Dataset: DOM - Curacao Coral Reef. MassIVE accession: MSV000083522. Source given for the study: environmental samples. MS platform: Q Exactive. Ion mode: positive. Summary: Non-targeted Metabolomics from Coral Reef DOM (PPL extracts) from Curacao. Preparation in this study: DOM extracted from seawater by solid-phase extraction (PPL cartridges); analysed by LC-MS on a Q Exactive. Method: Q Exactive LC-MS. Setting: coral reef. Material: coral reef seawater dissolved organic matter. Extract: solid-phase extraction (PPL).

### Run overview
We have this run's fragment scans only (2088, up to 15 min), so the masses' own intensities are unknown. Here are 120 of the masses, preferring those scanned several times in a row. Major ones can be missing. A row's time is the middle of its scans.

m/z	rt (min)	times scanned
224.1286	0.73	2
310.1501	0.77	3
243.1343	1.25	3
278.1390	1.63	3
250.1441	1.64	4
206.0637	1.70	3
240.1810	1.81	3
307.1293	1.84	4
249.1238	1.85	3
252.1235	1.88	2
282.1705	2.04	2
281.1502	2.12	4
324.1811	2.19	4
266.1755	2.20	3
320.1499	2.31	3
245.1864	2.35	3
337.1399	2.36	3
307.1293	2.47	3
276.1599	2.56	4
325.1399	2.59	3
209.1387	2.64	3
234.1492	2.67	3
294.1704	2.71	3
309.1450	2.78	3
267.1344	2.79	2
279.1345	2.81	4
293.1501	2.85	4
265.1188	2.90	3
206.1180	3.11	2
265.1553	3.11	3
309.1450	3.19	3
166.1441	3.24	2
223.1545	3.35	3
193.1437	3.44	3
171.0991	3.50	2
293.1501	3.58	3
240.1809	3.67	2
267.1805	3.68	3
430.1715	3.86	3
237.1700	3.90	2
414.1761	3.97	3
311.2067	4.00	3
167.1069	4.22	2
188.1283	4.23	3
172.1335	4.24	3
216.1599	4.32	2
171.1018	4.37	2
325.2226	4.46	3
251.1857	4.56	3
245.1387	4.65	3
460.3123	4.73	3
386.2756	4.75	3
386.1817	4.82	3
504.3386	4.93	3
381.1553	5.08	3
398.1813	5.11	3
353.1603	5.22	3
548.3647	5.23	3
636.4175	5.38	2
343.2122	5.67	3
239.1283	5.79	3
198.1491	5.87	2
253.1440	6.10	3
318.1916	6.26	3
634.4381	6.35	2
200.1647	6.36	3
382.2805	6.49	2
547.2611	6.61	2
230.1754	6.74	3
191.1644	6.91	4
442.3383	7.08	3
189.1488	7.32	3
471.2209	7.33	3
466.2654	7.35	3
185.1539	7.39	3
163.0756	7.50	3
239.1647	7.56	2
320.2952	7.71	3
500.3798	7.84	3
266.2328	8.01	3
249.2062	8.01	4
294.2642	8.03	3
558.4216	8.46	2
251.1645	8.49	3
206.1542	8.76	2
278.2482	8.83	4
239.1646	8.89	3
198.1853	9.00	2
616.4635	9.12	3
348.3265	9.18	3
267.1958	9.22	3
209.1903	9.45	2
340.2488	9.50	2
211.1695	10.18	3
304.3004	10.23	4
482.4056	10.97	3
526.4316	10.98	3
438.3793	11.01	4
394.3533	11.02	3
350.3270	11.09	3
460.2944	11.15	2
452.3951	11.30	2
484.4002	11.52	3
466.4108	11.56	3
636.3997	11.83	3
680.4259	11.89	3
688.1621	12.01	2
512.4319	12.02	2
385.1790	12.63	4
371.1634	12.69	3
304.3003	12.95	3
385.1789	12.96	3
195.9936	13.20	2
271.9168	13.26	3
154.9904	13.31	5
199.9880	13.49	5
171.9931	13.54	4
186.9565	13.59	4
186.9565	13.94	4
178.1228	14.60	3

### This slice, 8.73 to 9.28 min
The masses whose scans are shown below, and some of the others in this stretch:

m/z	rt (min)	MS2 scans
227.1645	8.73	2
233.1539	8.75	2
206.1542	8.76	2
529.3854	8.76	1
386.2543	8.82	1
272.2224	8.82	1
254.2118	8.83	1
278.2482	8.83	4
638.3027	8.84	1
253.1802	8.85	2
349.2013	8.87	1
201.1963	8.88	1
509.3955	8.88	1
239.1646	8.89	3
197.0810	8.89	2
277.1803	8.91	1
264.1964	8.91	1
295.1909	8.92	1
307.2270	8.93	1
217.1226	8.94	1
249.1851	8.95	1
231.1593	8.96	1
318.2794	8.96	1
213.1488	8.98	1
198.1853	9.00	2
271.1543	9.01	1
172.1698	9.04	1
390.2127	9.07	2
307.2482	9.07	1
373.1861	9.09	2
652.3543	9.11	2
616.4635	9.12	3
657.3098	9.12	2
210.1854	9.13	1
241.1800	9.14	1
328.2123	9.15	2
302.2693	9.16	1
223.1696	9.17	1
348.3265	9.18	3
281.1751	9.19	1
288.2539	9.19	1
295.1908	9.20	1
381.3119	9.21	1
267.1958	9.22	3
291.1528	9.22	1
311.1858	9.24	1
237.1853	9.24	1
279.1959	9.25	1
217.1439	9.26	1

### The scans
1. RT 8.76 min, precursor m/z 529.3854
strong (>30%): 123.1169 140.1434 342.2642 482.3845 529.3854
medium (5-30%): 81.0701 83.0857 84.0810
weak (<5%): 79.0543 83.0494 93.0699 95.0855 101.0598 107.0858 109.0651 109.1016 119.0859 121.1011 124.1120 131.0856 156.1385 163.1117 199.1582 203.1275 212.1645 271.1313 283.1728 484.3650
C28H53N2O7+; most likely C28H52N2O7 as [M+H]+. No structure assigned. Confidence 0.87.
Fragment ions:
- 529.3854 = C28H53N2O7+ precursor
- 342.2642 = C19H36NO4+
- 212.1645 = C12H22NO2+
- 156.1385 = C9H18NO+
- 140.1434 = C9H18N+
- 123.1169 = C9H15+
- 101.0598 = C5H9O2+
- 95.0855 = C7H11+
- 84.0810 = C5H10N+
- 83.0857 = C6H11+
- 83.0494 = C5H7O+
- 81.0701 = C6H9+

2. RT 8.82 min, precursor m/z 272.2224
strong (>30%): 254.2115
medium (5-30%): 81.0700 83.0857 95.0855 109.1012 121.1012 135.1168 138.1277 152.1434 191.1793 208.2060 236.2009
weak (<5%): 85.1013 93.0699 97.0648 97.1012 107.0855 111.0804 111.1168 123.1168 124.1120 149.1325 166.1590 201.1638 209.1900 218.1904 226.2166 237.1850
C15H30NO3+; most likely C15H29NO3 as [M+H]+. No structure assigned. Confidence 0.98.
Fragment ions:
- 254.2115 = C15H28NO2+ loss of H2O
- 236.2009 = C15H26NO+ loss of 2 H2O
- 226.2166 = C14H28NO+ loss of CH2O2
- 209.1900 = C14H25O+ loss of CH5NO2
- 208.2060 = C14H26N+ loss of CH2O2 + H2O
- 191.1793 = C14H23+
- 166.1590 = C11H20N+
- 152.1434 = C10H18N+
- 138.1277 = C9H16N+
- 135.1168 = C10H15+
- 121.1012 = C9H13+
- 109.1012 = C8H13+
- 107.0855 = C8H11+
- 97.1012 = C7H13+
- 95.0855 = C7H11+
- 83.0857 = C6H11+
- 81.0700 = C6H9+
Structure candidates for C15H29NO3 [M+H]+, most likely first:
- 0.16 15-amino-15-oxopentadecanoic acid, NC(=O)CCCCCCCCCCCCCC(=O)O (in silico)
- 0.84 none of these

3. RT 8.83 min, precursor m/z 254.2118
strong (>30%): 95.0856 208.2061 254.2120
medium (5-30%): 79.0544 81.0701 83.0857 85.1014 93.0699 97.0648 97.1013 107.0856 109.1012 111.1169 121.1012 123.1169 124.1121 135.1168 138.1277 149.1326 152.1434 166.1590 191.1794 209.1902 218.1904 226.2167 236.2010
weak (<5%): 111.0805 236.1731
Elutes with scan 2, and the two masses fit one molecule, C15H29NO3, as [M+H]+ there and [M+H-H2O]+ here. That would make the ion C15H28NO2+.
Fragment ions:
- 254.2120 = C15H28NO2+ precursor
- 236.2010 = C15H26NO+ loss of H2O
- 226.2167 = C14H28NO+ loss of CO
- 218.1904 = C15H24N+ loss of 2 H2O
- 209.1902 = C14H25O+ loss of CH3NO
- 208.2061 = C14H26N+ loss of CH2O2
- 191.1794 = C14H23+ loss of CH5NO2
- 166.1590 = C11H20N+ loss of C4H8O2
- 152.1434 = C10H18N+
- 149.1326 = C11H17+
- 138.1277 = C9H16N+
- 135.1168 = C10H15+
- 124.1121 = C8H14N+
- 123.1169 = C9H15+
- 121.1012 = C9H13+
- 111.1169 = C8H15+
- 111.0805 = C7H11O+
- 109.1012 = C8H13+
- 107.0856 = C8H11+
- 97.1013 = C7H13+
- 97.0648 = C6H9O+
- 95.0856 = C7H11+
- 93.0699 = C7H9+
- 85.1014 = C6H13+
- 83.0857 = C6H11+
- 81.0701 = C6H9+
- 79.0544 = C6H7+

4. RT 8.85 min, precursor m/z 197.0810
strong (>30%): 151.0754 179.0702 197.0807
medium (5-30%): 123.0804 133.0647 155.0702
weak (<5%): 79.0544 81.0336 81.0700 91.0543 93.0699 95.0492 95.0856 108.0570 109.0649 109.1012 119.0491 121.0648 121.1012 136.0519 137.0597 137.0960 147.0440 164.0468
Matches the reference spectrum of Xanthoxylin. Formula C10H12O4, ion [M+H]+, structure c1(O)cc(OC)cc(OC)c1C(C)=O. Isomers are not excluded. (Organooxygen compounds).
Fragment ions:
- 197.0807 = C10H13O4+ precursor
- 179.0702 = C10H11O3+ loss of H2O
- 155.0702 = C8H11O3+ loss of C2H2O
- 151.0754 = C9H11O2+ loss of CH2O2
- 147.0440 = C9H7O2+
- 137.0597 = C8H9O2+ loss of C2H4O2
- 133.0647 = C9H9O+ loss of CH2O2 + H2O
- 123.0804 = C8H11O+ loss of C2H2O3
- 121.0648 = C8H9O+ loss of C2H4O3
- 119.0491 = C8H7O+ loss of C2H6O3
- 109.0649 = C7H9O+ loss of C3H4O3
- 95.0492 = C6H7O+
- 93.0699 = C7H9+
- 91.0543 = C7H7+
- 81.0336 = C5H5O+

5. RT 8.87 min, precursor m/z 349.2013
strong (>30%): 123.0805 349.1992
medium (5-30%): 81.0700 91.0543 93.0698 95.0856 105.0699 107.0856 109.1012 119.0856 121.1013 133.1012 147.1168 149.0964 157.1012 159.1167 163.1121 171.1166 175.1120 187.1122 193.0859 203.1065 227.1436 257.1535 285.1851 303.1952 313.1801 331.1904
Composition C20H29O5+; not identified further. Confidence 1.00.
Fragment ions:
- 349.1992 = C20H29O5+ precursor
- 331.1904 = C20H27O4+ loss of H2O
- 313.1801 = C20H25O3+ loss of 2 H2O
- 303.1952 = C19H27O3+ loss of CH2O2
- 285.1851 = C19H25O2+ loss of CH2O2 + H2O
- 257.1535 = C17H21O2+ loss of C3H8O3
- 227.1436 = C16H19O+
- 203.1065 = C13H15O2+
- 193.0859 = C11H13O3+
- 187.1122 = C13H15O+
- 175.1120 = C12H15O+
- 171.1166 = C13H15+
- 163.1121 = C11H15O+
- 159.1167 = C12H15+
- 157.1012 = C12H13+
- 149.0964 = C10H13O+
- 147.1168 = C11H15+
- 133.1012 = C10H13+
- 123.0805 = C8H11O+
- 121.1013 = C9H13+
- 119.0856 = C9H11+
- 109.1012 = C8H13+
- 107.0856 = C8H11+
- 105.0699 = C8H9+
- 95.0856 = C7H11+
- 93.0698 = C7H9+
- 91.0543 = C7H7+
- 81.0700 = C6H9+

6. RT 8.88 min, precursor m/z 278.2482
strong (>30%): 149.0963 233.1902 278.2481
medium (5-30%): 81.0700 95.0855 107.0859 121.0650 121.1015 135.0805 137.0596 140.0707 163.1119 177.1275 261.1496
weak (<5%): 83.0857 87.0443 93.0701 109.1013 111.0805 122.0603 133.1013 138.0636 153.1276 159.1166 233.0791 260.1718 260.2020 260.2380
Composition C18H32NO+; not identified further. Confidence 0.99.
Fragment ions:
- 278.2481 = C18H32NO+ precursor
- 233.1902 = C16H25O+ loss of C2H7N
- 177.1275 = C12H17O+
- 163.1119 = C11H15O+
- 153.1276 = C10H17O+
- 149.0963 = C10H13O+
- 135.0805 = C9H11O+
- 122.0603 = C7H8NO+
- 121.1015 = C9H13+
- 121.0650 = C8H9O+
- 109.1013 = C8H13+
- 107.0859 = C8H11+
- 95.0855 = C7H11+
- 83.0857 = C6H11+
- 81.0700 = C6H9+

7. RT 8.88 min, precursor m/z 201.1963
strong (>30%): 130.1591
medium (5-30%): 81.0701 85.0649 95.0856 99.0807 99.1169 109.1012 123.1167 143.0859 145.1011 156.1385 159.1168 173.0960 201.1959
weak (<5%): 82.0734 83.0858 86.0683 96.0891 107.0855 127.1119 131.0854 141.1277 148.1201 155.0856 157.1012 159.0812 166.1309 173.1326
C11H25N2O+; most likely C11H24N2O as [M+H]+. No structure assigned. Confidence 0.94.
Fragment ions:
- 201.1959 = C11H25N2O+ precursor
- 156.1385 = C9H18NO+ loss of C2H7N
- 130.1591 = C8H20N+ loss of C3H5NO
- 123.1167 = C9H15+
- 109.1012 = C8H13+
- 99.1169 = C7H15+
- 99.0807 = C6H11O+
- 95.0856 = C7H11+
- 85.0649 = C5H9O+
- 81.0701 = C6H9+

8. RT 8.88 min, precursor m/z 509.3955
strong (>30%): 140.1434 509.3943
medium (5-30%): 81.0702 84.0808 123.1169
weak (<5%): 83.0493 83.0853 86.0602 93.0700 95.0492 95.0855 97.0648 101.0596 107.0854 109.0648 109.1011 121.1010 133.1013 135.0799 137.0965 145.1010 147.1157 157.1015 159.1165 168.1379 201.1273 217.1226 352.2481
Ion formula probably C29H53N2O5+. Confidence 0.82. Likely class: Fatty Acyls.
Fragment ions:
- 509.3943 = C29H53N2O5+ precursor
- 140.1434 = C9H18N+
- 123.1169 = C9H15+
- 84.0808 = C5H10N+
- 81.0702 = C6H9+

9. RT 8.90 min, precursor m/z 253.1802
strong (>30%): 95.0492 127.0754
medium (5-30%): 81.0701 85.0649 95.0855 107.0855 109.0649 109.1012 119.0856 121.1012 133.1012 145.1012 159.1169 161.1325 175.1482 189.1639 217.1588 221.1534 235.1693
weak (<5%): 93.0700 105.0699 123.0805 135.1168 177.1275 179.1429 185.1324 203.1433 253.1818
C15H25O3+; most likely C15H24O3 as [M+H]+. No structure assigned. Confidence 0.90.
Fragment ions:
- 253.1818 = C15H25O3+ precursor
- 235.1693 = C15H23O2+ loss of H2O
- 221.1534 = C14H21O2+ loss of CH4O
- 217.1588 = C15H21O+ loss of 2 H2O
- 203.1433 = C14H19O+
- 189.1639 = C14H21+ loss of CH2O2 + H2O
- 185.1324 = C14H17+
- 179.1429 = C12H19O+ loss of C3H6O2
- 177.1275 = C12H17O+ loss of C3H8O2
- 175.1482 = C13H19+ loss of C2H6O3
- 161.1325 = C12H17+ loss of C3H8O3
- 159.1169 = C12H15+
- 135.1168 = C10H15+
- 133.1012 = C10H13+
- 127.0754 = C7H11O2+
- 123.0805 = C8H11O+
- 121.1012 = C9H13+
- 119.0856 = C9H11+
- 109.1012 = C8H13+
- 109.0649 = C7H9O+
- 107.0855 = C8H11+
- 105.0699 = C8H9+
- 95.0855 = C7H11+
- 95.0492 = C6H7O+
- 85.0649 = C5H9O+
- 81.0701 = C6H9+

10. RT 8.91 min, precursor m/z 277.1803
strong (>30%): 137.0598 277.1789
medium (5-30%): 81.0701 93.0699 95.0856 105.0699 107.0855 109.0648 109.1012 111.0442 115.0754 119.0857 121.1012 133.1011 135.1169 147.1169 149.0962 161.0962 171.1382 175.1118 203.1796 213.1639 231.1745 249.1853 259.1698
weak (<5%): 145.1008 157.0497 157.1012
Composition C17H25O3+; not identified further. Confidence 1.00.
Fragment ions:
- 277.1789 = C17H25O3+ precursor
- 259.1698 = C17H23O2+ loss of H2O
- 249.1853 = C16H25O2+ loss of CO
- 231.1745 = C16H23O+ loss of CH2O2
- 213.1639 = C16H21+ loss of CH2O2 + H2O
- 203.1796 = C15H23+ loss of C2H2O3
- 175.1118 = C12H15O+
- 171.1382 = C10H19O2+
- 161.0962 = C11H13O+
- 157.1012 = C12H13+
- 149.0962 = C10H13O+
- 147.1169 = C11H15+
- 145.1008 = C11H13+
- 137.0598 = C8H9O2+
- 135.1169 = C10H15+
- 133.1011 = C10H13+
- 121.1012 = C9H13+
- 119.0857 = C9H11+
- 115.0754 = C6H11O2+
- 111.0442 = C6H7O2+
- 109.1012 = C8H13+
- 109.0648 = C7H9O+
- 107.0855 = C8H11+
- 105.0699 = C8H9+
- 95.0856 = C7H11+
- 93.0699 = C7H9+
- 81.0701 = C6H9+

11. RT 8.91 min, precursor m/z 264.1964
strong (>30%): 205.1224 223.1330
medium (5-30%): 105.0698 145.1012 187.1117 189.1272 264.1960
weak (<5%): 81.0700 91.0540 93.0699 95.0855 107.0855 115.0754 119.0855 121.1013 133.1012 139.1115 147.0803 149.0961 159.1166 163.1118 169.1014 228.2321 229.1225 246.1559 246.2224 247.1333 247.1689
Composition C16H26NO2+; not identified further. Confidence 0.96.
Fragment ions:
- 264.1960 = C16H26NO2+ precursor
- 247.1689 = C16H23O2+ loss of NH3
- 205.1224 = C13H17O2+ loss of C3H9N
- 189.1272 = C13H17O+ loss of C3H9NO
- 187.1117 = C13H15O+
- 145.1012 = C11H13+
- 105.0698 = C8H9+

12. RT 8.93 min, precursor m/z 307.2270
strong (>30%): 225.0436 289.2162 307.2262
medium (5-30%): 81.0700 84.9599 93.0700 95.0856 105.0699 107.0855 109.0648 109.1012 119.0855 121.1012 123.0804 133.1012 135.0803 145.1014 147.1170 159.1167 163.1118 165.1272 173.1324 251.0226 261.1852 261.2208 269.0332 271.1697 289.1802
Composition C19H31O3+; not identified further. Confidence 0.99.
Fragment ions:
- 307.2262 = C19H31O3+ precursor
- 289.2162 = C19H29O2+ loss of H2O
- 261.2208 = C18H29O+ loss of CH2O2
- 261.1852 = C17H25O2+ loss of C2H6O
- 173.1324 = C13H17+
- 165.1272 = C11H17O+
- 163.1118 = C11H15O+
- 159.1167 = C12H15+
- 147.1170 = C11H15+
- 145.1014 = C11H13+
- 135.0803 = C9H11O+
- 133.1012 = C10H13+
- 123.0804 = C8H11O+
- 121.1012 = C9H13+
- 119.0855 = C9H11+
- 109.1012 = C8H13+
- 109.0648 = C7H9O+
- 107.0855 = C8H11+
- 105.0699 = C8H9+
- 95.0856 = C7H11+
- 93.0700 = C7H9+
- 81.0700 = C6H9+

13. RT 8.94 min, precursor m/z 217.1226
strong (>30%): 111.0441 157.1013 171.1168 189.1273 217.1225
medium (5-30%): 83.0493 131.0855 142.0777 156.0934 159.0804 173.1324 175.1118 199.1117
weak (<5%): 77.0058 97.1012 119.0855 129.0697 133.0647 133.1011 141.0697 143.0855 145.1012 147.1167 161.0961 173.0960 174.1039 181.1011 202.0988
Composition C14H17O2+; not identified further. Confidence 1.00.
Fragment ions:
- 217.1225 = C14H17O2+ precursor
- 199.1117 = C14H15O+ loss of H2O
- 189.1273 = C13H17O+ loss of CO
- 175.1118 = C12H15O+ loss of C2H2O
- 173.1324 = C13H17+ loss of CO2
- 171.1168 = C13H15+ loss of CH2O2
- 159.0804 = C11H11O+ loss of C3H6O
- 157.1013 = C12H13+ loss of C2H4O2
- 156.0934 = C12H12+•
- 143.0855 = C11H11+ loss of C3H6O2
- 133.0647 = C9H9O+ loss of C5H8O
- 131.0855 = C10H11+ loss of C4H6O2
- 119.0855 = C9H11+ loss of C5H6O2
- 111.0441 = C6H7O2+
- 83.0493 = C5H7O+

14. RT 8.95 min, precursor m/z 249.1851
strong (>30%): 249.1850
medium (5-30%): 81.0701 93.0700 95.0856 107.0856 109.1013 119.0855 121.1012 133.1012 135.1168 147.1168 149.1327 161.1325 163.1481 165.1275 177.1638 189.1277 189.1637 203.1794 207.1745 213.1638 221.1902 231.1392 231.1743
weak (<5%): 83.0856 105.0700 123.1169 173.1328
Composition C16H25O2+; not identified further. Confidence 1.00.
Fragment ions:
- 249.1850 = C16H25O2+ precursor
- 231.1743 = C16H23O+ loss of H2O
- 221.1902 = C15H25O+ loss of CO
- 213.1638 = C16H21+ loss of 2 H2O
- 207.1745 = C14H23O+ loss of C2H2O
- 203.1794 = C15H23+ loss of CH2O2
- 189.1637 = C14H21+ loss of C2H4O2
- 189.1277 = C13H17O+ loss of C3H8O
- 177.1638 = C13H21+ loss of C3H4O2
- 173.1328 = C13H17+ loss of C3H8O2
- 165.1275 = C11H17O+ loss of C5H8O
- 163.1481 = C12H19+ loss of C4H6O2
- 161.1325 = C12H17+ loss of C4H8O2
- 149.1327 = C11H17+
- 147.1168 = C11H15+
- 135.1168 = C10H15+
- 133.1012 = C10H13+
- 123.1169 = C9H15+
- 121.1012 = C9H13+
- 119.0855 = C9H11+
- 109.1013 = C8H13+
- 107.0856 = C8H11+
- 105.0700 = C8H9+
- 95.0856 = C7H11+
- 93.0700 = C7H9+
- 83.0856 = C6H11+
- 81.0701 = C6H9+

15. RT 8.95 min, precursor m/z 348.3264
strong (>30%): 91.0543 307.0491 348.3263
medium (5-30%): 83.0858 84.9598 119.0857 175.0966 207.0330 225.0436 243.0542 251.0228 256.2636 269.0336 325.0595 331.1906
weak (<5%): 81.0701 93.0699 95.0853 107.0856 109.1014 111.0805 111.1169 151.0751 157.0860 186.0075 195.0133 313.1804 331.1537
Composition C23H42NO+; not identified further.

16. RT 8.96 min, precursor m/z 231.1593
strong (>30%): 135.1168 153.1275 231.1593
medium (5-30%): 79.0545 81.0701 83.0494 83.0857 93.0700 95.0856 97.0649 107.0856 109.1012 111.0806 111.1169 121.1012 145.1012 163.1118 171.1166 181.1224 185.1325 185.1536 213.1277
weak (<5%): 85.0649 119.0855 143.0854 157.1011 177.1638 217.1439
Tentatively 11-methoxy-11-oxoundecanoic acid, COC(=O)CCCCCCCCCC(=O)O or a related isomer (C12H22O4, [M+H]+). Confidence 0.51.
Fragment ions:
- 231.1593 = C12H23O4+ precursor
- 217.1439 = C11H21O4+ loss of CH2
- 185.1536 = C11H21O2+ loss of CH2O2
- 181.1224 = C11H17O2+
- 163.1118 = C11H15O+
- 153.1275 = C10H17O+ loss of C2H6O3
- 145.1012 = C11H13+
- 135.1168 = C10H15+
- 121.1012 = C9H13+
- 119.0855 = C9H11+
- 111.1169 = C8H15+
- 111.0806 = C7H11O+
- 109.1012 = C8H13+
- 107.0856 = C8H11+
- 97.0649 = C6H9O+
- 95.0856 = C7H11+
- 93.0700 = C7H9+
- 85.0649 = C5H9O+
- 83.0857 = C6H11+
- 83.0494 = C5H7O+
- 81.0701 = C6H9+
- 79.0545 = C6H7+
Structure candidates for C12H22O4 [M+H]+, most likely first:
- 0.22 11-methoxy-11-oxoundecanoic acid, COC(=O)CCCCCCCCCC(=O)O
- 0.13 Dodecanedioic acid, O=C(O)CCCCCCCCCCC(=O)O
- 0.65 none of these

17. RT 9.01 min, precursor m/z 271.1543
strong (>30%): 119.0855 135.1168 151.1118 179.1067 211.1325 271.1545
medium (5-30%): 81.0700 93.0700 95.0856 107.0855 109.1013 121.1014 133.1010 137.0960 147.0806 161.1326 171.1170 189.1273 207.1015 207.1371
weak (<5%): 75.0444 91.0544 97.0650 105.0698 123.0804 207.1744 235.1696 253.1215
C14H23O5+; most likely C14H22O5 as [M+H]+. No structure assigned. Confidence 0.85.
Fragment ions:
- 271.1545 = C14H23O5+ precursor
- 211.1325 = C12H19O3+ loss of C2H4O2
- 207.1371 = C13H19O2+ loss of CH2O2 + H2O
- 207.1015 = C12H15O3+
- 189.1273 = C13H17O+
- 179.1067 = C11H15O2+ loss of C3H8O3
- 171.1170 = C13H15+
- 161.1326 = C12H17+
- 151.1118 = C10H15O+
- 147.0806 = C10H11O+
- 137.0960 = C9H13O+
- 135.1168 = C10H15+
- 133.1010 = C10H13+
- 123.0804 = C8H11O+
- 121.1014 = C9H13+
- 119.0855 = C9H11+
- 109.1013 = C8H13+
- 107.0855 = C8H11+
- 105.0698 = C8H9+
- 97.0650 = C6H9O+
- 95.0856 = C7H11+
- 93.0700 = C7H9+
- 91.0544 = C7H7+
- 81.0700 = C6H9+
- 75.0444 = C3H7O2+

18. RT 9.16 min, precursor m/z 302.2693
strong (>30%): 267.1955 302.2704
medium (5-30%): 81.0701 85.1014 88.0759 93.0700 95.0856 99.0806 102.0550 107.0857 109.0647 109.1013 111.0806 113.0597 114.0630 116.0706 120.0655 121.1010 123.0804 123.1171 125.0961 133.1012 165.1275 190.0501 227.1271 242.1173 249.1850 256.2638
Ion formula probably C17H36NO3+. Confidence 0.70.
Fragment ions:
- 302.2704 = C17H36NO3+ precursor
- 256.2638 = C16H34NO+ loss of CH2O2
- 165.1275 = C11H17O+
- 133.1012 = C10H13+
- 125.0961 = C8H13O+
- 123.1171 = C9H15+
- 123.0804 = C8H11O+
- 121.1010 = C9H13+
- 120.0655 = C4H10NO3+
- 116.0706 = C5H10NO2+
- 113.0597 = C6H9O2+
- 111.0806 = C7H11O+
- 109.1013 = C8H13+
- 109.0647 = C7H9O+
- 107.0857 = C8H11+
- 102.0550 = C4H8NO2+
- 99.0806 = C6H11O+
- 95.0856 = C7H11+
- 93.0700 = C7H9+
- 88.0759 = C4H10NO+
- 85.1014 = C6H13+
- 81.0701 = C6H9+

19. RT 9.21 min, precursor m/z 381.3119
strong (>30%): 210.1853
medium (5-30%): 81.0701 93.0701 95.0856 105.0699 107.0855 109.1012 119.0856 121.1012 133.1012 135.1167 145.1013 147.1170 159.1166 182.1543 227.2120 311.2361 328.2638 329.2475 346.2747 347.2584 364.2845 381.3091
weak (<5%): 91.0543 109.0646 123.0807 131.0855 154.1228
Ion formula probably C22H41N2O3+. The call may need more than this one scan. Confidence 0.59.
Fragment ions:
- 381.3091 = C22H41N2O3+ precursor
- 364.2845 = C22H38NO3+ loss of NH3
- 346.2747 = C22H36NO2+ loss of H2O + NH3
- 328.2638 = C22H34NO+ loss of 2 H2O + NH3
- 227.2120 = C13H27N2O+
- 210.1853 = C13H24NO+
- 182.1543 = C11H20NO+
- 159.1166 = C12H15+
- 154.1228 = C9H16NO+
- 147.1170 = C11H15+
- 145.1013 = C11H13+
- 135.1167 = C10H15+
- 133.1012 = C10H13+
- 131.0855 = C10H11+
- 123.0807 = C8H11O+
- 121.1012 = C9H13+
- 119.0856 = C9H11+
- 109.1012 = C8H13+
- 107.0855 = C8H11+
- 105.0699 = C8H9+
- 95.0856 = C7H11+
- 93.0701 = C7H9+
- 91.0543 = C7H7+
- 81.0701 = C6H9+

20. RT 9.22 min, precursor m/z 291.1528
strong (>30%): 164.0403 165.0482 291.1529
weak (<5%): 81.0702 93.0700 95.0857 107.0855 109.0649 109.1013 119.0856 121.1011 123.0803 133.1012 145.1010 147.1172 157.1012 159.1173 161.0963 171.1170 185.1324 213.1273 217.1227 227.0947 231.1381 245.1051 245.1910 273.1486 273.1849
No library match. Tentative formulas, best first: C16H23N2OS+, score 0.54. Top candidate: [M+H]+ of C16H22N2OS. Assuming C16H23N2OS+: fragment formulas: 165.0482 C8H9N2S+, 157.1012 C12H13+, 145.1010 C11H13+, 133.1012 C10H13+, 121.1011 C9H13+, 119.0856 C9H11+, 109.1013 C8H13+, 107.0855 C8H11+, 95.0857 C7H11+, 93.0700 C7H9+, 81.0702 C6H9+.

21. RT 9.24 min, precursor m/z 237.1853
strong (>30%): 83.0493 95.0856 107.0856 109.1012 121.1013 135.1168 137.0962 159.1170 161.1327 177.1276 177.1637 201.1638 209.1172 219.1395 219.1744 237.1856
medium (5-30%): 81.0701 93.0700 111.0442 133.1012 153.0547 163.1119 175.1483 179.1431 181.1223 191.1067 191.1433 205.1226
C15H25O2+; most likely C15H24O2 as [M+H]+. No structure assigned. Confidence 0.72.
Fragment ions:
- 237.1856 = C15H25O2+ precursor
- 219.1744 = C15H23O+ loss of H2O
- 201.1638 = C15H21+ loss of 2 H2O
- 191.1433 = C13H19O+ loss of C2H6O
- 181.1223 = C11H17O2+ loss of C4H8
- 179.1431 = C12H19O+ loss of C3H6O
- 177.1637 = C13H21+ loss of C2H4O2
- 177.1276 = C12H17O+ loss of C3H8O
- 175.1483 = C13H19+ loss of C2H6O2
- 163.1119 = C11H15O+ loss of C4H10O
- 161.1327 = C12H17+ loss of C3H8O2
- 159.1170 = C12H15+
- 137.0962 = C9H13O+
- 135.1168 = C10H15+
- 133.1012 = C10H13+
- 121.1013 = C9H13+
- 111.0442 = C6H7O2+
- 109.1012 = C8H13+
- 107.0856 = C8H11+
- 95.0856 = C7H11+
- 93.0700 = C7H9+
- 83.0493 = C5H7O+
- 81.0701 = C6H9+

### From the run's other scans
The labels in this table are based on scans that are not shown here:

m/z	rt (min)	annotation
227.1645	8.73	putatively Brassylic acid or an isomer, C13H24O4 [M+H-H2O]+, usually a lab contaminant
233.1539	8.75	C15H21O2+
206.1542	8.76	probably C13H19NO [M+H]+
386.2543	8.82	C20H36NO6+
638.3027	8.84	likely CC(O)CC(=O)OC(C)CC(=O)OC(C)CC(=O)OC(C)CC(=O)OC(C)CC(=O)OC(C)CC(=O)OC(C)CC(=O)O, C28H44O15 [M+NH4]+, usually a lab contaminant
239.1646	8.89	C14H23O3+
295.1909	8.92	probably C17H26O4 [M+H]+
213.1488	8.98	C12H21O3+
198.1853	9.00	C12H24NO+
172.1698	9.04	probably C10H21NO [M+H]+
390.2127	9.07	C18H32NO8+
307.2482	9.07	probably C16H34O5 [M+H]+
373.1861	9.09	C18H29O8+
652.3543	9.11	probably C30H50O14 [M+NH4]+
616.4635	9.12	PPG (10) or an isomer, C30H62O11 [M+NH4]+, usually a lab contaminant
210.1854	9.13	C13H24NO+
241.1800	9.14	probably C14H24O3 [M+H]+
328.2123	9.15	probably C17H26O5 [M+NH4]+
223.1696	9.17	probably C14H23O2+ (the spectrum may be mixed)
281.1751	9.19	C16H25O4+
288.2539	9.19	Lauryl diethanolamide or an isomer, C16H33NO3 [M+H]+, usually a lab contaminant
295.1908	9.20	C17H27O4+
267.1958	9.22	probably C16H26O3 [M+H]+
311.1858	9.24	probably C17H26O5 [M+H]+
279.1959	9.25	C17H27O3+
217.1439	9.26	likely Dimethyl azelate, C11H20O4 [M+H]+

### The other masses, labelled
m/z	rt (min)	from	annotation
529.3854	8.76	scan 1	probably C28H52N2O7 [M+H]+
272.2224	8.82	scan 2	probably C15H29NO3 [M+H]+
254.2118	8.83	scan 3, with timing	probably [M+H-H2O]+ of the molecule that gives 272.2224 (C15H29NO3)
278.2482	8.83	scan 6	C18H32NO+
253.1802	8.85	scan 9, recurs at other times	probably C15H24O3 [M+H]+ (perhaps background, or a peak's tail)
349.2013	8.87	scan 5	C20H29O5+
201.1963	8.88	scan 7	probably C11H24N2O [M+H]+
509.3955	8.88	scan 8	tentatively C29H53N2O5+
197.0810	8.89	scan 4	putatively Xanthoxylin, C10H12O4 [M+H]+
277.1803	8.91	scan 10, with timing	probably [M+H-H2O]+ of the molecule that gives 295.1909 (C17H26O4)
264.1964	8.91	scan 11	C16H26NO2+
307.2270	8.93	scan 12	C19H31O3+
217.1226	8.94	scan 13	C14H17O2+
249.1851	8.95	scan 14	C16H25O2+
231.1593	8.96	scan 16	tentatively 11-methoxy-11-oxoundecanoic acid or an isomer, C12H22O4 [M+H]+
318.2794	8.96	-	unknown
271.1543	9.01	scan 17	probably C14H22O5 [M+H]+
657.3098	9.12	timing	probably [M+Na]+ of the molecule that gives 652.3543 (C30H50O14)
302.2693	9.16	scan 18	tentatively C17H36NO3+
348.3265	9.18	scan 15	probably C23H42NO+
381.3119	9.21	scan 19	tentatively C22H41N2O3+
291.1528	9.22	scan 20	unknown
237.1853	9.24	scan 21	probably C15H24O2 [M+H]+

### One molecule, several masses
- At 8.82 min, 2 masses probably come from one molecule, C15H29NO3: 272.2224 [M+H]+ and 254.2118 [M+H-H2O]+.
- At 8.92 min, 2 masses probably come from one molecule, C17H26O4: 295.1909 [M+H]+ and 277.1803 [M+H-H2O]+.
- At 9.11 min, 2 masses probably come from one molecule, C30H50O14: 652.3543 [M+NH4]+ and 657.3098 [M+Na]+.